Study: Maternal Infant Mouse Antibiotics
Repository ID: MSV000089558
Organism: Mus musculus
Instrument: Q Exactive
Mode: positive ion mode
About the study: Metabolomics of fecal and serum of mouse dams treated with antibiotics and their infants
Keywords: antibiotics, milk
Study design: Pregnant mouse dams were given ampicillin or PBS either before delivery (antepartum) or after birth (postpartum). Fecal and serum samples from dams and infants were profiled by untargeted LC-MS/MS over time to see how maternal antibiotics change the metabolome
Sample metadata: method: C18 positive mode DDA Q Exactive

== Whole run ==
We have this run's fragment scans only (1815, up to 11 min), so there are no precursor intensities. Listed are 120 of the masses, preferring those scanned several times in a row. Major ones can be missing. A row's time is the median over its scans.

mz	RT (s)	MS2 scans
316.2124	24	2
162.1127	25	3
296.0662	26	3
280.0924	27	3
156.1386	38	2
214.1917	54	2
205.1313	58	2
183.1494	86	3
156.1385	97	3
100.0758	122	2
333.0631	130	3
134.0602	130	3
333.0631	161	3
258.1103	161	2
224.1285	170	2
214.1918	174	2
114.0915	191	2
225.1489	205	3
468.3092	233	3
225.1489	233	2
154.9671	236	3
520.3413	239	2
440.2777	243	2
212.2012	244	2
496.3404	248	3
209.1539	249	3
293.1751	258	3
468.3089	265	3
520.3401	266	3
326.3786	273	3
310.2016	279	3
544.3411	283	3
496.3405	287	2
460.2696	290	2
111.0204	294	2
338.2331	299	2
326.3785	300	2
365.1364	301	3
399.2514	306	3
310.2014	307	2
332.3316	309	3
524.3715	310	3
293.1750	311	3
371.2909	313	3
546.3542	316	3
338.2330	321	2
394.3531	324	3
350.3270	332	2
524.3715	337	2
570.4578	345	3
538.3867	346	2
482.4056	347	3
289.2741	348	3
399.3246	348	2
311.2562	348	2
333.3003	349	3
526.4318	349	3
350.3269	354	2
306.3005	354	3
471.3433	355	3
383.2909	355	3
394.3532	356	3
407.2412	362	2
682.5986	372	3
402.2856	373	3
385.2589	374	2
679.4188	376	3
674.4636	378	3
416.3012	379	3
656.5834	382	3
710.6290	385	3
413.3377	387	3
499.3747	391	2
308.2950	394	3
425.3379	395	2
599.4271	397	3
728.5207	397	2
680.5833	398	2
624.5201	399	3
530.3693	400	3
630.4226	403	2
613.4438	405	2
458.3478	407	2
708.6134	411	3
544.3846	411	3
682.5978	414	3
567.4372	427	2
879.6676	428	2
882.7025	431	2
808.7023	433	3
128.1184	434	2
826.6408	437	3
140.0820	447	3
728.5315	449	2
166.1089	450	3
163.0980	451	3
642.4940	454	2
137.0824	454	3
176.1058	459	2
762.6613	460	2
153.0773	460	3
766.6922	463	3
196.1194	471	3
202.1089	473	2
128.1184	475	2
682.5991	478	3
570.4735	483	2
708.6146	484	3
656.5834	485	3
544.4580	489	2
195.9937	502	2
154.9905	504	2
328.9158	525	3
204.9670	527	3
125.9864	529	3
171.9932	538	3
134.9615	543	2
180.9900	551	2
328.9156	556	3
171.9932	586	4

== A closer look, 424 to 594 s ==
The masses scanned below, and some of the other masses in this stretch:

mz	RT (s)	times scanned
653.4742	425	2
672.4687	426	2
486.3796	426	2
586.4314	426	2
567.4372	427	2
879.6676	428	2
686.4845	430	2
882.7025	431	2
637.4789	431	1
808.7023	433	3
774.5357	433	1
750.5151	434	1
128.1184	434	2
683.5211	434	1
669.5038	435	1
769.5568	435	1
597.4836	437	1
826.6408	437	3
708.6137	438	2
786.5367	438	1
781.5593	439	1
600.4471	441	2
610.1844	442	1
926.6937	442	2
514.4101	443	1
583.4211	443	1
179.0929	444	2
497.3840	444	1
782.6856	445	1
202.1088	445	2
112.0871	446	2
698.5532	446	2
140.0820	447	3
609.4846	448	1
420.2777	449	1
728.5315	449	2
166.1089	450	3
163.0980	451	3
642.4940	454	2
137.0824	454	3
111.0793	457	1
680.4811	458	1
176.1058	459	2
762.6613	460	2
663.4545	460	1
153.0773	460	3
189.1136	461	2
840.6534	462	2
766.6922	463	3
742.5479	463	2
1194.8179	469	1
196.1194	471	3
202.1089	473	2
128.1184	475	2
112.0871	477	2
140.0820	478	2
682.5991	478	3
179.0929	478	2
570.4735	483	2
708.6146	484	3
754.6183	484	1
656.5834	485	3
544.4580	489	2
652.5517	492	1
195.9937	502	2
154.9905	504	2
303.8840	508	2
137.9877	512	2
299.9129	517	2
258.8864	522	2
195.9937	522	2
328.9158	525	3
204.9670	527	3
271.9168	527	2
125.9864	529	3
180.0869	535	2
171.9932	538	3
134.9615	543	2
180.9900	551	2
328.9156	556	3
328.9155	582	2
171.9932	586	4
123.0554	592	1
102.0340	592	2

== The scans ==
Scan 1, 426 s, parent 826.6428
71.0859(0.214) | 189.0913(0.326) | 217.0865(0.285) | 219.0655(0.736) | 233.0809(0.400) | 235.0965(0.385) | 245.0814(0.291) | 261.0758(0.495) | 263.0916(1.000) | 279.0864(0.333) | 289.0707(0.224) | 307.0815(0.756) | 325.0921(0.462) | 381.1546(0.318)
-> Fragments with one fitting formula: 71.0859 C5H11+. No confident formula. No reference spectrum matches.

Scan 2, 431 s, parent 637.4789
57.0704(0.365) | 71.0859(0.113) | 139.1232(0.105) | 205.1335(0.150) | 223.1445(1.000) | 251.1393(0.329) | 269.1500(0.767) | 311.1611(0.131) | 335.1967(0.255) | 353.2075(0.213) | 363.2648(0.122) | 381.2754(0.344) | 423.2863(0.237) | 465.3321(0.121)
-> Tentative composition C36H65N2O7+.
Annotated peaks:
57.0704: C4H9+
71.0859: C5H11+
139.1232: C8H15N2+
205.1335: C12H17N2O+
223.1445: C12H19N2O2+
251.1393: C13H19N2O3+
269.1500: C13H21N2O4+
311.1611: C15H23N2O5+
335.1967: C18H27N2O4+
353.2075: C18H29N2O5+
363.2648: C21H35N2O3+
381.2754: C21H37N2O4+
423.2863: C23H39N2O5+
465.3321: C26H45N2O5+ (loss of C10H20O2)

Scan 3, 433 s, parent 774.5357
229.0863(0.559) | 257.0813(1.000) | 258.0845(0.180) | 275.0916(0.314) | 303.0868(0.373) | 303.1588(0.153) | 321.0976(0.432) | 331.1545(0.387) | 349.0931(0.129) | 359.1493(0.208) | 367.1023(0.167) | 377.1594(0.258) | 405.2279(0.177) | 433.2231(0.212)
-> No confident formula. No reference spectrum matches.

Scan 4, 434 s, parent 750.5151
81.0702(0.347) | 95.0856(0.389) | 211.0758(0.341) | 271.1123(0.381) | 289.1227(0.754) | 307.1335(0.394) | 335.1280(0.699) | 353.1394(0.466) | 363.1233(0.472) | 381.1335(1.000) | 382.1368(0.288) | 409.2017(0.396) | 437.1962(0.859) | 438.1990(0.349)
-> Fragments with one fitting formula: 95.0856 C7H11+, 81.0702 C6H9+. No confident formula. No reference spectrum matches.

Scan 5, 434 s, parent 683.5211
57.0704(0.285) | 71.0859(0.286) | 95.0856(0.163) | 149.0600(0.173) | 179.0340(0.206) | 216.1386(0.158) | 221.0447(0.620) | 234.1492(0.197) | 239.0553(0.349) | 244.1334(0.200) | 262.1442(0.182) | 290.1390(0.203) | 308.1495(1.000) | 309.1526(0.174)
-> Tentative composition C38H71N2O8+.
Annotated peaks:
57.0704: C4H9+
71.0859: C5H11+
95.0856: C7H11+
149.0600: C9H9O2+
179.0340: C9H7O4+
216.1386: C14H18NO+
221.0447: C11H9O5+
234.1492: C14H20NO2+
239.0553: C11H11O6+
244.1334: C15H18NO2+
262.1442: C15H20NO3+
290.1390: C16H20NO4+
308.1495: C16H22NO5+

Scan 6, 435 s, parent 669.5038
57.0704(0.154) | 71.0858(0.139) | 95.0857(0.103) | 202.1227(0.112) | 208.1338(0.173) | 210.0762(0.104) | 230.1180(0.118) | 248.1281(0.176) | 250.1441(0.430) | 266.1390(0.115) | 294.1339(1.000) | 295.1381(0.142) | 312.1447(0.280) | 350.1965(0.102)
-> Fragments with one fitting formula: 95.0857 C7H11+, 71.0858 C5H11+, 57.0704 C4H9+. No confident formula. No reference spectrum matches.

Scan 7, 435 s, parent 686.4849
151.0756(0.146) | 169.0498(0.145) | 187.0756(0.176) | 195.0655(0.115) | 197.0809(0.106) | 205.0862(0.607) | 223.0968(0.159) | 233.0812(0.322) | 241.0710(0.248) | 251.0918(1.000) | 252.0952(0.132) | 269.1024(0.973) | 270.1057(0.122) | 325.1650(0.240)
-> C37H68NO10+; most likely C37H64O10 as [M+NH4]+. No structure assigned.
Annotated peaks:
151.0756: C9H11O2+
169.0498: C8H9O4+
187.0756: C12H11O2+
195.0655: C10H11O4+
197.0809: C10H13O4+
205.0862: C12H13O3+
223.0968: C12H15O4+
233.0812: C13H13O4+
241.0710: C11H13O6+
251.0918: C13H15O5+
269.1024: C13H17O6+
325.1650: C17H25O6+

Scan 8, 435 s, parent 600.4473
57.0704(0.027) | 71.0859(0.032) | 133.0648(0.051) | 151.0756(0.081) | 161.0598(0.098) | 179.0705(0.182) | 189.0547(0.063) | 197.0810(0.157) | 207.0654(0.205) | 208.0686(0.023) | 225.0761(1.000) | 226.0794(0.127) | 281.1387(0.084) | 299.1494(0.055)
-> C33H62NO8+; most likely C33H58O8 as [M+NH4]+. No structure assigned.
Annotated peaks:
133.0648: C9H9O+
151.0756: C9H11O2+
161.0598: C10H9O2+
179.0705: C10H11O3+
189.0547: C11H9O3+
197.0810: C10H13O4+
207.0654: C11H11O4+
225.0761: C11H13O5+
281.1387: C15H21O5+
299.1494: C15H23O6+

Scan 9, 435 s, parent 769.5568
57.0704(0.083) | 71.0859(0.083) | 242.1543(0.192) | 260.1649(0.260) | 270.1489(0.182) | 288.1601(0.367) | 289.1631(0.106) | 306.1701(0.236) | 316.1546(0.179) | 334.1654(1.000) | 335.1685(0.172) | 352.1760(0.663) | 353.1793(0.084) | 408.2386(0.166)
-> Fragments with one fitting formula: 71.0859 C5H11+, 57.0704 C4H9+. No confident formula. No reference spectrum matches.

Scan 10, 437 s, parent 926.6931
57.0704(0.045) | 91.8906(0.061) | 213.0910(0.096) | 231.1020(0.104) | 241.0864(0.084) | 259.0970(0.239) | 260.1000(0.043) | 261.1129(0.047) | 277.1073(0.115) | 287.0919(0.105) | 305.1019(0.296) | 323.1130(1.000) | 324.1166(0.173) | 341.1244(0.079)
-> Tentative composition C52H96NO12+. Another ion of the same compound would help confirm this.
Annotated peaks:
57.0704: C4H9+
213.0910: C14H13O2+
231.1020: C14H15O3+
241.0864: C15H13O3+
259.0970: C15H15O4+
261.1129: C15H17O4+
277.1073: C15H17O5+
287.0919: C16H15O5+
305.1019: C16H17O6+
323.1130: C16H19O7+
341.1244: C16H21O8+

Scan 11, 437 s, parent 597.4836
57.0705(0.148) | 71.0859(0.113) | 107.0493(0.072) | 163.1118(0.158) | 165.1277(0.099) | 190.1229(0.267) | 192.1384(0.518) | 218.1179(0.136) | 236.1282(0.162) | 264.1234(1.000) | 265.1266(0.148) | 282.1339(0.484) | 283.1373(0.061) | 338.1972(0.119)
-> Fragments with one fitting formula: 165.1277 C11H17O+, 163.1118 C11H15O+, 107.0493 C7H7O+, 71.0859 C5H11+, 57.0705 C4H9+. No confident formula. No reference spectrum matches.

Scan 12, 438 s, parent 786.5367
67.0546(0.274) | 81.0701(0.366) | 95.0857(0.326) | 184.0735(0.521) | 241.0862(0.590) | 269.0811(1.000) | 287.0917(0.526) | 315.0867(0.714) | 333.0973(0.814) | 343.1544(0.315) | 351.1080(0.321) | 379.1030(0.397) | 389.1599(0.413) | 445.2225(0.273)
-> Fragments with one fitting formula: 95.0857 C7H11+, 81.0701 C6H9+, 67.0546 C5H7+. No confident formula. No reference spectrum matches.

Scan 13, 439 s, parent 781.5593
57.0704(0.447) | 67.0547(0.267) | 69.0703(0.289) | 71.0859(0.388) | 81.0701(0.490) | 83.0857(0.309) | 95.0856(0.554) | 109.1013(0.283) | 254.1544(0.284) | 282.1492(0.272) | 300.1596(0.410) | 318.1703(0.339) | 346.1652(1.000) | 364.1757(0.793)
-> Tentatively the lipid PC 36:5 (C44H78NO8P, [M+H]+). What was isolated is the M+1 isotope of that ion.

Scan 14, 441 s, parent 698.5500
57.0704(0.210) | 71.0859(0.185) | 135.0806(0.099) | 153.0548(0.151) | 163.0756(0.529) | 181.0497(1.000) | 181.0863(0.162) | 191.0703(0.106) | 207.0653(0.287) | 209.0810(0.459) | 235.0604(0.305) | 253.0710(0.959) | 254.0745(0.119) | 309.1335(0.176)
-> Fragments with one fitting formula: 153.0548 C8H9O3+, 135.0806 C9H11O+, 71.0859 C5H11+, 57.0704 C4H9+. No confident formula. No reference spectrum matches.

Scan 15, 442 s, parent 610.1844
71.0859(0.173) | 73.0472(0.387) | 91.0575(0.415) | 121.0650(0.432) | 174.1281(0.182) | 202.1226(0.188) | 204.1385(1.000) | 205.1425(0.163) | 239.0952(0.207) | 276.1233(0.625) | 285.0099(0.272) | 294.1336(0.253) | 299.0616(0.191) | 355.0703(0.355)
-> Likely siloxane background ion. A better scan would help confirm this.

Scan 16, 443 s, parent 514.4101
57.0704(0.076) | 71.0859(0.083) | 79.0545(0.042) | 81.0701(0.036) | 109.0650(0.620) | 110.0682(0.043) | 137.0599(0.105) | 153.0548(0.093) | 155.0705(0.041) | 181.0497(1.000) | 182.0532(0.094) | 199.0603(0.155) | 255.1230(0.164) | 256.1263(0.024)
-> Tentative composition C29H56NO6+. The call may need more than this one scan.
Annotated peaks:
57.0704: C4H9+
71.0859: C5H11+
79.0545: C6H7+
109.0650: C7H9O+
137.0599: C8H9O2+
153.0548: C8H9O3+
155.0705: C8H11O3+
181.0497: C9H9O4+
199.0603: C9H11O5+
255.1230: C13H19O5+

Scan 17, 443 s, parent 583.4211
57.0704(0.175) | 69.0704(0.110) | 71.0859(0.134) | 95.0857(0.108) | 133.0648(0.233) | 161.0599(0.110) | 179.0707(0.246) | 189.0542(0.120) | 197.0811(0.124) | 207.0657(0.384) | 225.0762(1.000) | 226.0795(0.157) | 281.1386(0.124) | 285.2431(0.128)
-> Comes out with scan 8, and together they fit one molecule, C33H58O8, as [M+NH4]+ there and [M+H]+ here. That would make the ion C33H59O8+.
Annotated peaks:
57.0704: C4H9+
69.0704: C5H9+
71.0859: C5H11+
95.0857: C7H11+
133.0648: C9H9O+
161.0599: C10H9O2+
179.0707: C10H11O3+
189.0542: C11H9O3+
197.0811: C10H13O4+
207.0657: C11H11O4+
225.0762: C11H13O5+
281.1386: C15H21O5+
285.2431: C17H33O3+

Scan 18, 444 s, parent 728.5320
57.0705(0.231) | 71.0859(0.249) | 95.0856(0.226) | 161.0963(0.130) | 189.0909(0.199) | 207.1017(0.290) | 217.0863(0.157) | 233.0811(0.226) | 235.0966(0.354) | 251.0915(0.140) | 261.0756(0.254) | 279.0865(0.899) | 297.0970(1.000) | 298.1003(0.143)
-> Fragments with one fitting formula: 95.0856 C7H11+, 71.0859 C5H11+, 57.0705 C4H9+. No confident formula. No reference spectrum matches.

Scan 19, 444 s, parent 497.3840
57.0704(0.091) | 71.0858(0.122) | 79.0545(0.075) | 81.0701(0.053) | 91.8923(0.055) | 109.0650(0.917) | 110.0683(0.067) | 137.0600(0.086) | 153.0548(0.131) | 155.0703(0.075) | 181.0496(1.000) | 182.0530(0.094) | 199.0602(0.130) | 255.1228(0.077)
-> Tentative composition C29H53O6+.
Possible structures for C29H52O6 [M+H]+ (probability):
0.04 2,3-bis(decoxycarbonyl)cyclohexane-1-carboxylic acid, CCCCCCCCCCOC(=O)C1CCCC(C(=O)O)C1C(=O)OCCCCCCCCCC
0.04 CC(C)CCCCCCCOC(=O)C1CCCC(C(=O)O)C1C(=O)OCCCCCCCC(C)C
0.04 2,6-bis(decoxycarbonyl)cyclohexane-1-carboxylic acid, CCCCCCCCCCOC(=O)C1CCCC(C(=O)OCCCCCCCCCC)C1C(=O)O
0.04 CC(C)CCCCCCCOC(=O)C1CCC(C(=O)O)CC1C(=O)OCCCCCCCC(C)C
0.84 not listed
Annotated peaks:
57.0704: C4H9+
71.0858: C5H11+
79.0545: C6H7+
81.0701: C6H9+
109.0650: C7H9O+
137.0600: C8H9O2+
153.0548: C8H9O3+
155.0703: C8H11O3+
181.0496: C9H9O4+
199.0602: C9H11O5+
255.1228: C13H19O5+

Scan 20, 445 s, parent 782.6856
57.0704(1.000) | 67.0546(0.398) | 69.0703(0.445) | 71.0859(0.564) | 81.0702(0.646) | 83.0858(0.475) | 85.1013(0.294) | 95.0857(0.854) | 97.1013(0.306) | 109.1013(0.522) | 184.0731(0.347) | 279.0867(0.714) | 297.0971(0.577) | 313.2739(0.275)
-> Fragments with one fitting formula: 109.1013 C8H13+, 97.1013 C7H13+, 95.0857 C7H11+, 85.1013 C6H13+, 83.0858 C6H11+, 81.0702 C6H9+, 71.0859 C5H11+, 69.0703 C5H9+, 67.0546 C5H7+, 57.0704 C4H9+. No confident formula. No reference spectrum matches.

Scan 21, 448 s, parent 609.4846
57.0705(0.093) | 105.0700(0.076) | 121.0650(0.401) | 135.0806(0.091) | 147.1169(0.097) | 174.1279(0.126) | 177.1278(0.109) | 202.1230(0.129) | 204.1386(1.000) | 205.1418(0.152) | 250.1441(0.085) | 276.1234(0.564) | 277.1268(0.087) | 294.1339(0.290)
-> Tentative formulas, best first: C35H65N2O6+ 0.67. If C35H65N2O6+: fragments: 294.1339 C15H20NO5+, 276.1234 C15H18NO4+, 250.1441 C14H20NO3+, 204.1386 C13H18NO+, 202.1230 C13H16NO+, 177.1278 C12H17O+, 174.1279 C12H16N+, 147.1169 C11H15+, 135.0806 C9H11O+, 121.0650 C8H9O+, 105.0700 C8H9+, 57.0705 C4H9+. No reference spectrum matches.

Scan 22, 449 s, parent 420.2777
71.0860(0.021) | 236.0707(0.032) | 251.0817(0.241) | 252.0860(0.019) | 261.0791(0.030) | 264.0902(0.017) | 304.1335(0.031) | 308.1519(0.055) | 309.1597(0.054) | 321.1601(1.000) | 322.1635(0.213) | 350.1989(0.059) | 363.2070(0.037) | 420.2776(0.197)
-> Tentative formulas, best first: C24H39ClN3O+ 0.18. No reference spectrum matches.

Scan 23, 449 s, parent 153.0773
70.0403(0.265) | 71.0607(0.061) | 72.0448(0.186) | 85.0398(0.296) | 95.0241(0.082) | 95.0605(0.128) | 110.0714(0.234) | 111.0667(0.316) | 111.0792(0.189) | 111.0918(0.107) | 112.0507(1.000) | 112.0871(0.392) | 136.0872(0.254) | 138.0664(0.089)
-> Tentative composition C6H9N4O+.
Annotated peaks:
71.0607: C3H7N2+ (loss of C3H2N2O)
72.0448: C3H6NO+ (loss of C3H3N3)
85.0398: C3H5N2O+ (loss of C3H4N2)
95.0241: C4H3N2O+ (loss of C2H6N2)
95.0605: C5H7N2+ (loss of CH2N2O)
110.0714: C5H8N3+ (loss of HNCO)
111.0667: C4H7N4+ (loss of C2H2O)
112.0507: C4H6N3O+ (loss of C2H3N)

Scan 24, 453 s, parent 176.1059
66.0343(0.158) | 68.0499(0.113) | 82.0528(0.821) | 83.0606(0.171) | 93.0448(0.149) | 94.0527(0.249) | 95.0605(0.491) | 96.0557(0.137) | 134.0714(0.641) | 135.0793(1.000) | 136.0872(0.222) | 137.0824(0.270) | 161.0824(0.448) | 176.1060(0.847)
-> Fragments with one fitting formula: 161.0824 C8H9N4+, 137.0824 C6H9N4+, 136.0872 C7H10N3+, 134.0714 C7H8N3+, 68.0499 C4H6N+, 66.0343 C4H4N+. No confident formula. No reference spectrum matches.

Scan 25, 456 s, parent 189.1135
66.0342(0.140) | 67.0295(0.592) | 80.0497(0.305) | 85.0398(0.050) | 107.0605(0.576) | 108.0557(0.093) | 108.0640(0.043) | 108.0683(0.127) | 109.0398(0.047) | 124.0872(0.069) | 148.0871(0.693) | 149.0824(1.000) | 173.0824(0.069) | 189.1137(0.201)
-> Composition C10H13N4+; not identified further. A better scan would help confirm this.
Annotated peaks:
66.0342: C4H4N+ (loss of C6H9N3)
67.0295: C3H3N2+ (loss of C7H10N2)
80.0497: C5H6N+ (loss of C5H7N3)
107.0605: C6H7N2+ (loss of C4H6N2)
108.0557: C5H6N3+ (loss of C5H7N)
108.0683: C6H8N2+•
124.0872: C6H10N3+ (loss of C4H3N)
148.0871: C8H10N3+ (loss of C2H3N)
149.0824: C7H9N4+ (loss of C3H4)
173.0824: C9H9N4+ (loss of CH4)
189.1137: C10H13N4+ precursor

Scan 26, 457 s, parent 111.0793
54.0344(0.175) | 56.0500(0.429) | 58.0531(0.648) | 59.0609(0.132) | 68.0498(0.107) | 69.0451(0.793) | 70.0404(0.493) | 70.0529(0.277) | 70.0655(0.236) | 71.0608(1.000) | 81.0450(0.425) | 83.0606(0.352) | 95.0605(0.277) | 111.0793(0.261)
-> Fragments with one fitting formula: 95.0605 C5H7N2+, 83.0606 C4H7N2+, 81.0450 C4H5N2+, 71.0608 C3H7N2+, 70.0655 C4H8N+, 70.0404 C2H4N3+, 69.0451 C3H5N2+, 68.0498 C4H6N+, 56.0500 C3H6N+, 54.0344 C3H4N+. No confident formula. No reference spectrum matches.

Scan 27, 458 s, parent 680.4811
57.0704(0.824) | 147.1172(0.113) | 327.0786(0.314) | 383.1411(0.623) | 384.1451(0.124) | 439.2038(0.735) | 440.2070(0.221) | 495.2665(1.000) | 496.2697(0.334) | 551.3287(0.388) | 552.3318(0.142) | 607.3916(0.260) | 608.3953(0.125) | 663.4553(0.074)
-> Tentatively Tris(2,4-di-tert-butylphenyl)phosphate, CC(C)(C)c1ccc(OP(=O)(Oc2ccc(C(C)(C)C)cc2C(C)(C)C)Oc2ccc(C(C)(C)C)cc2C(C)(C)C)c(C(C)(C)C)c1 (C42H63O4P, [M+NH4]+).
Possible structures for C42H63O4P [M+NH4]+ (probability):
0.61 Tris(2,4-di-tert-butylphenyl)phosphate, CC(C)(C)c1ccc(OP(=O)(Oc2ccc(C(C)(C)C)cc2C(C)(C)C)Oc2ccc(C(C)(C)C)cc2C(C)(C)C)c(C(C)(C)C)c1
0.06 tris(3,5-ditert-butylphenyl) phosphate, CC(C)(C)c1cc(OP(=O)(Oc2cc(C(C)(C)C)cc(C(C)(C)C)c2)Oc2cc(C(C)(C)C)cc(C(C)(C)C)c2)cc(C(C)(C)C)c1
0.33 not listed
Annotated peaks:
57.0704: C4H9+
147.1172: C11H15+
327.0786: C18H16O4P+
383.1411: C22H24O4P+
439.2038: C26H32O4P+
495.2665: C30H40O4P+ (loss of C12H27N)
551.3287: C34H48O4P+ (loss of C8H19N)
607.3916: C38H56O4P+ (loss of C4H11N)
663.4553: C42H64O4P+ (loss of NH3)

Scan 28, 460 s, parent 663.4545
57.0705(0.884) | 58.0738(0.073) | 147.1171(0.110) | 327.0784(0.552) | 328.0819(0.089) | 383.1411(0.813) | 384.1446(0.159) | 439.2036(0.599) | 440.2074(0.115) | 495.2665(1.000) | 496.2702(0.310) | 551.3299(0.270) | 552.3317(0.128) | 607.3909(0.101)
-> Elutes with scan 27, and together they fit one molecule, C42H63O4P, as [M+NH4]+ there and [M+H]+ here. [M+H]+ of C42H63O4P, probably Tris(2,4-di-tert-butylphenyl)phosphate, CC(C)(C)c1ccc(OP(=O)(Oc2ccc(C(C)(C)C)cc2C(C)(C)C)Oc2ccc(C(C)(C)C)cc2C(C)(C)C)c(C(C)(C)C)c1. Likely class: Organic phosphoric acids and derivatives.
Possible structures for C42H63O4P [M+H]+ (probability):
0.83 Tris(2,4-di-tert-butylphenyl)phosphate, CC(C)(C)c1ccc(OP(=O)(Oc2ccc(C(C)(C)C)cc2C(C)(C)C)Oc2ccc(C(C)(C)C)cc2C(C)(C)C)c(C(C)(C)C)c1
0.17 not listed
Annotated peaks:
57.0705: C4H9+
147.1171: C11H15+
327.0784: C18H16O4P+
383.1411: C22H24O4P+
439.2036: C26H32O4P+
495.2665: C30H40O4P+ (loss of C12H24)
551.3299: C34H48O4P+ (loss of C8H16)
607.3909: C38H56O4P+ (loss of C4H8)

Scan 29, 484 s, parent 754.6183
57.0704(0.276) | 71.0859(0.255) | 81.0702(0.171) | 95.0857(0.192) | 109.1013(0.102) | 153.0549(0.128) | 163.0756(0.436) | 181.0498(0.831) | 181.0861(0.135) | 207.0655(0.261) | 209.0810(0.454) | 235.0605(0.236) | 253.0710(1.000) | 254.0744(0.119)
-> Fragments with one fitting formula: 153.0549 C8H9O3+, 109.1013 C8H13+, 95.0857 C7H11+, 81.0702 C6H9+, 71.0859 C5H11+, 57.0704 C4H9+. No confident formula. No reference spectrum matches.

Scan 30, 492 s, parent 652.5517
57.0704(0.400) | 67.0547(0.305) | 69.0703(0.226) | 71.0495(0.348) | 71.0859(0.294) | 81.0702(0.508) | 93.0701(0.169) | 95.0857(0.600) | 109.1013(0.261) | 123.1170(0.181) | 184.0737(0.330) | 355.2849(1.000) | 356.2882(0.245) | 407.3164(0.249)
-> Tentative formulas, best first: C39H74NO6+ 0.89. The first would be C39H70O6 as [M+NH4]+. If C39H74NO6+: fragment formulas: 407.3164 C25H43O4+, 355.2849 C21H39O4+, 123.1170 C9H15+, 109.1013 C8H13+, 95.0857 C7H11+, 93.0701 C7H9+, 81.0702 C6H9+, 71.0859 C5H11+, 71.0495 C4H7O+, 69.0703 C5H9+, 67.0547 C5H7+, 57.0704 C4H9+. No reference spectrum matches.

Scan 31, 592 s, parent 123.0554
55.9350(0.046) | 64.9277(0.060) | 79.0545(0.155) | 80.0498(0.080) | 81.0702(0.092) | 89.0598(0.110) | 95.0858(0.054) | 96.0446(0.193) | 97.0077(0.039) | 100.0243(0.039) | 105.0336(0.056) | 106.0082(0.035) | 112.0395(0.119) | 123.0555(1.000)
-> [M+H]+ of C6H6N2O, probably Nicotinamide, NC(=O)c1cccnc1.

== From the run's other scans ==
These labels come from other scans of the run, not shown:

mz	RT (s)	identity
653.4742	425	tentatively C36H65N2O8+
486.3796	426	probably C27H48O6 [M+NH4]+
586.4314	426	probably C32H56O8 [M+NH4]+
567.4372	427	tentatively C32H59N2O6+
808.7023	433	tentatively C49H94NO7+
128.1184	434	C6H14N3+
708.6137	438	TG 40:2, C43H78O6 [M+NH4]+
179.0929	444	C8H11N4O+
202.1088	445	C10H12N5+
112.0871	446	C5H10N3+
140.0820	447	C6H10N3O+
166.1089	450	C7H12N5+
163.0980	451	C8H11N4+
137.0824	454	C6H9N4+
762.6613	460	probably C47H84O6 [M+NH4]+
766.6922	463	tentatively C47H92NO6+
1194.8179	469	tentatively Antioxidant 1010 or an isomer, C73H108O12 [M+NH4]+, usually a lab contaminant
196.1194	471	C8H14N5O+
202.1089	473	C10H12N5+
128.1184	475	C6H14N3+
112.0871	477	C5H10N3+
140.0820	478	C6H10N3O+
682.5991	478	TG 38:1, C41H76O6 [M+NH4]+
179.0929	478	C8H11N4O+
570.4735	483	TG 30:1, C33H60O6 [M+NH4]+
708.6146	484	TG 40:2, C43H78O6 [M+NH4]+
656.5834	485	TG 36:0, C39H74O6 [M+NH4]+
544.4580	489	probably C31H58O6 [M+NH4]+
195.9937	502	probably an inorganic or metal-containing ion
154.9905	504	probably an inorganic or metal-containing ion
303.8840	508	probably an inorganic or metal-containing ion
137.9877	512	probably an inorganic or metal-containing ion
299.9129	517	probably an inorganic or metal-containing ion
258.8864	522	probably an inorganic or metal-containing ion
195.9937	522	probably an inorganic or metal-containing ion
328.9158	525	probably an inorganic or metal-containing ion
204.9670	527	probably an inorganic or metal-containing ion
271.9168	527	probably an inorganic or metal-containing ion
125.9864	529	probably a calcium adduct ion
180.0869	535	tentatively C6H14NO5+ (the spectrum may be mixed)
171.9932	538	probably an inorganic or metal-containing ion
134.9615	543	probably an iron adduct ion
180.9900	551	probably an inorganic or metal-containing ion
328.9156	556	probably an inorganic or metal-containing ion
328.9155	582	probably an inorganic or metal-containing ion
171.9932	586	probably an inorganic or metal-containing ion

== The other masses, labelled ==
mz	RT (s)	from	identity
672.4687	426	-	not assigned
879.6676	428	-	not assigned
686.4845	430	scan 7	probably C37H64O10 [M+NH4]+
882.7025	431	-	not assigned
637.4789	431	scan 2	tentatively C36H65N2O7+
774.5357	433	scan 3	not assigned
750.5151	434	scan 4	not assigned
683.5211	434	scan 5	tentatively C38H71N2O8+
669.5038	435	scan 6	not assigned
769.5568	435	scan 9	not assigned
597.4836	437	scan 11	not assigned
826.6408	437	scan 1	not assigned
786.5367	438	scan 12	not assigned
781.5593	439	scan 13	perhaps an isotope peak of C44H79NO8P+
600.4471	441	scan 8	probably C33H58O8 [M+NH4]+
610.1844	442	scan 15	probably a siloxane background ion
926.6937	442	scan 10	tentatively C52H96NO12+
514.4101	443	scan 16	tentatively C29H56NO6+
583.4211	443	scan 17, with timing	probably [M+H]+ of the molecule that gives 600.4471 (C33H58O8)
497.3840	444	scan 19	tentatively C29H53O6+
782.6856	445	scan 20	not assigned
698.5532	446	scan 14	not assigned
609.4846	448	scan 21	not assigned
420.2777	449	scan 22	not assigned
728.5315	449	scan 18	not assigned
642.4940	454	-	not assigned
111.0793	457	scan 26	not assigned
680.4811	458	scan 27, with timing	probably [M+NH4]+ of the molecule that gives 663.4545 (likely Tris(2,4-di-tert-butylphenyl)phosphate), usually a lab contaminant
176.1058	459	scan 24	not assigned
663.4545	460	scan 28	likely Tris(2,4-di-tert-butylphenyl)phosphate, C42H63O4P [M+H]+, usually a lab contaminant
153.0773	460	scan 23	tentatively C6H9N4O+
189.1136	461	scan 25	probably C10H13N4+
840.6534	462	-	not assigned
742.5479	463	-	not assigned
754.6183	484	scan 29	not assigned
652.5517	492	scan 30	not assigned
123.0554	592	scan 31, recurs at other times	likely Nicotinamide, C6H6N2O [M+H]+ (perhaps background, or a peak's tail)
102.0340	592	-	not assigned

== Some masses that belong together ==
- At 441 s, 2 masses probably come from one molecule, C33H58O8: 600.4471 [M+NH4]+ and 583.4211 [M+H]+.
- At 460 s, 2 masses probably come from one molecule, likely Tris(2,4-di-tert-butylphenyl)phosphate (C42H63O4P), usually a lab contaminant: 663.4545 [M+H]+ and 680.4811 [M+NH4]+.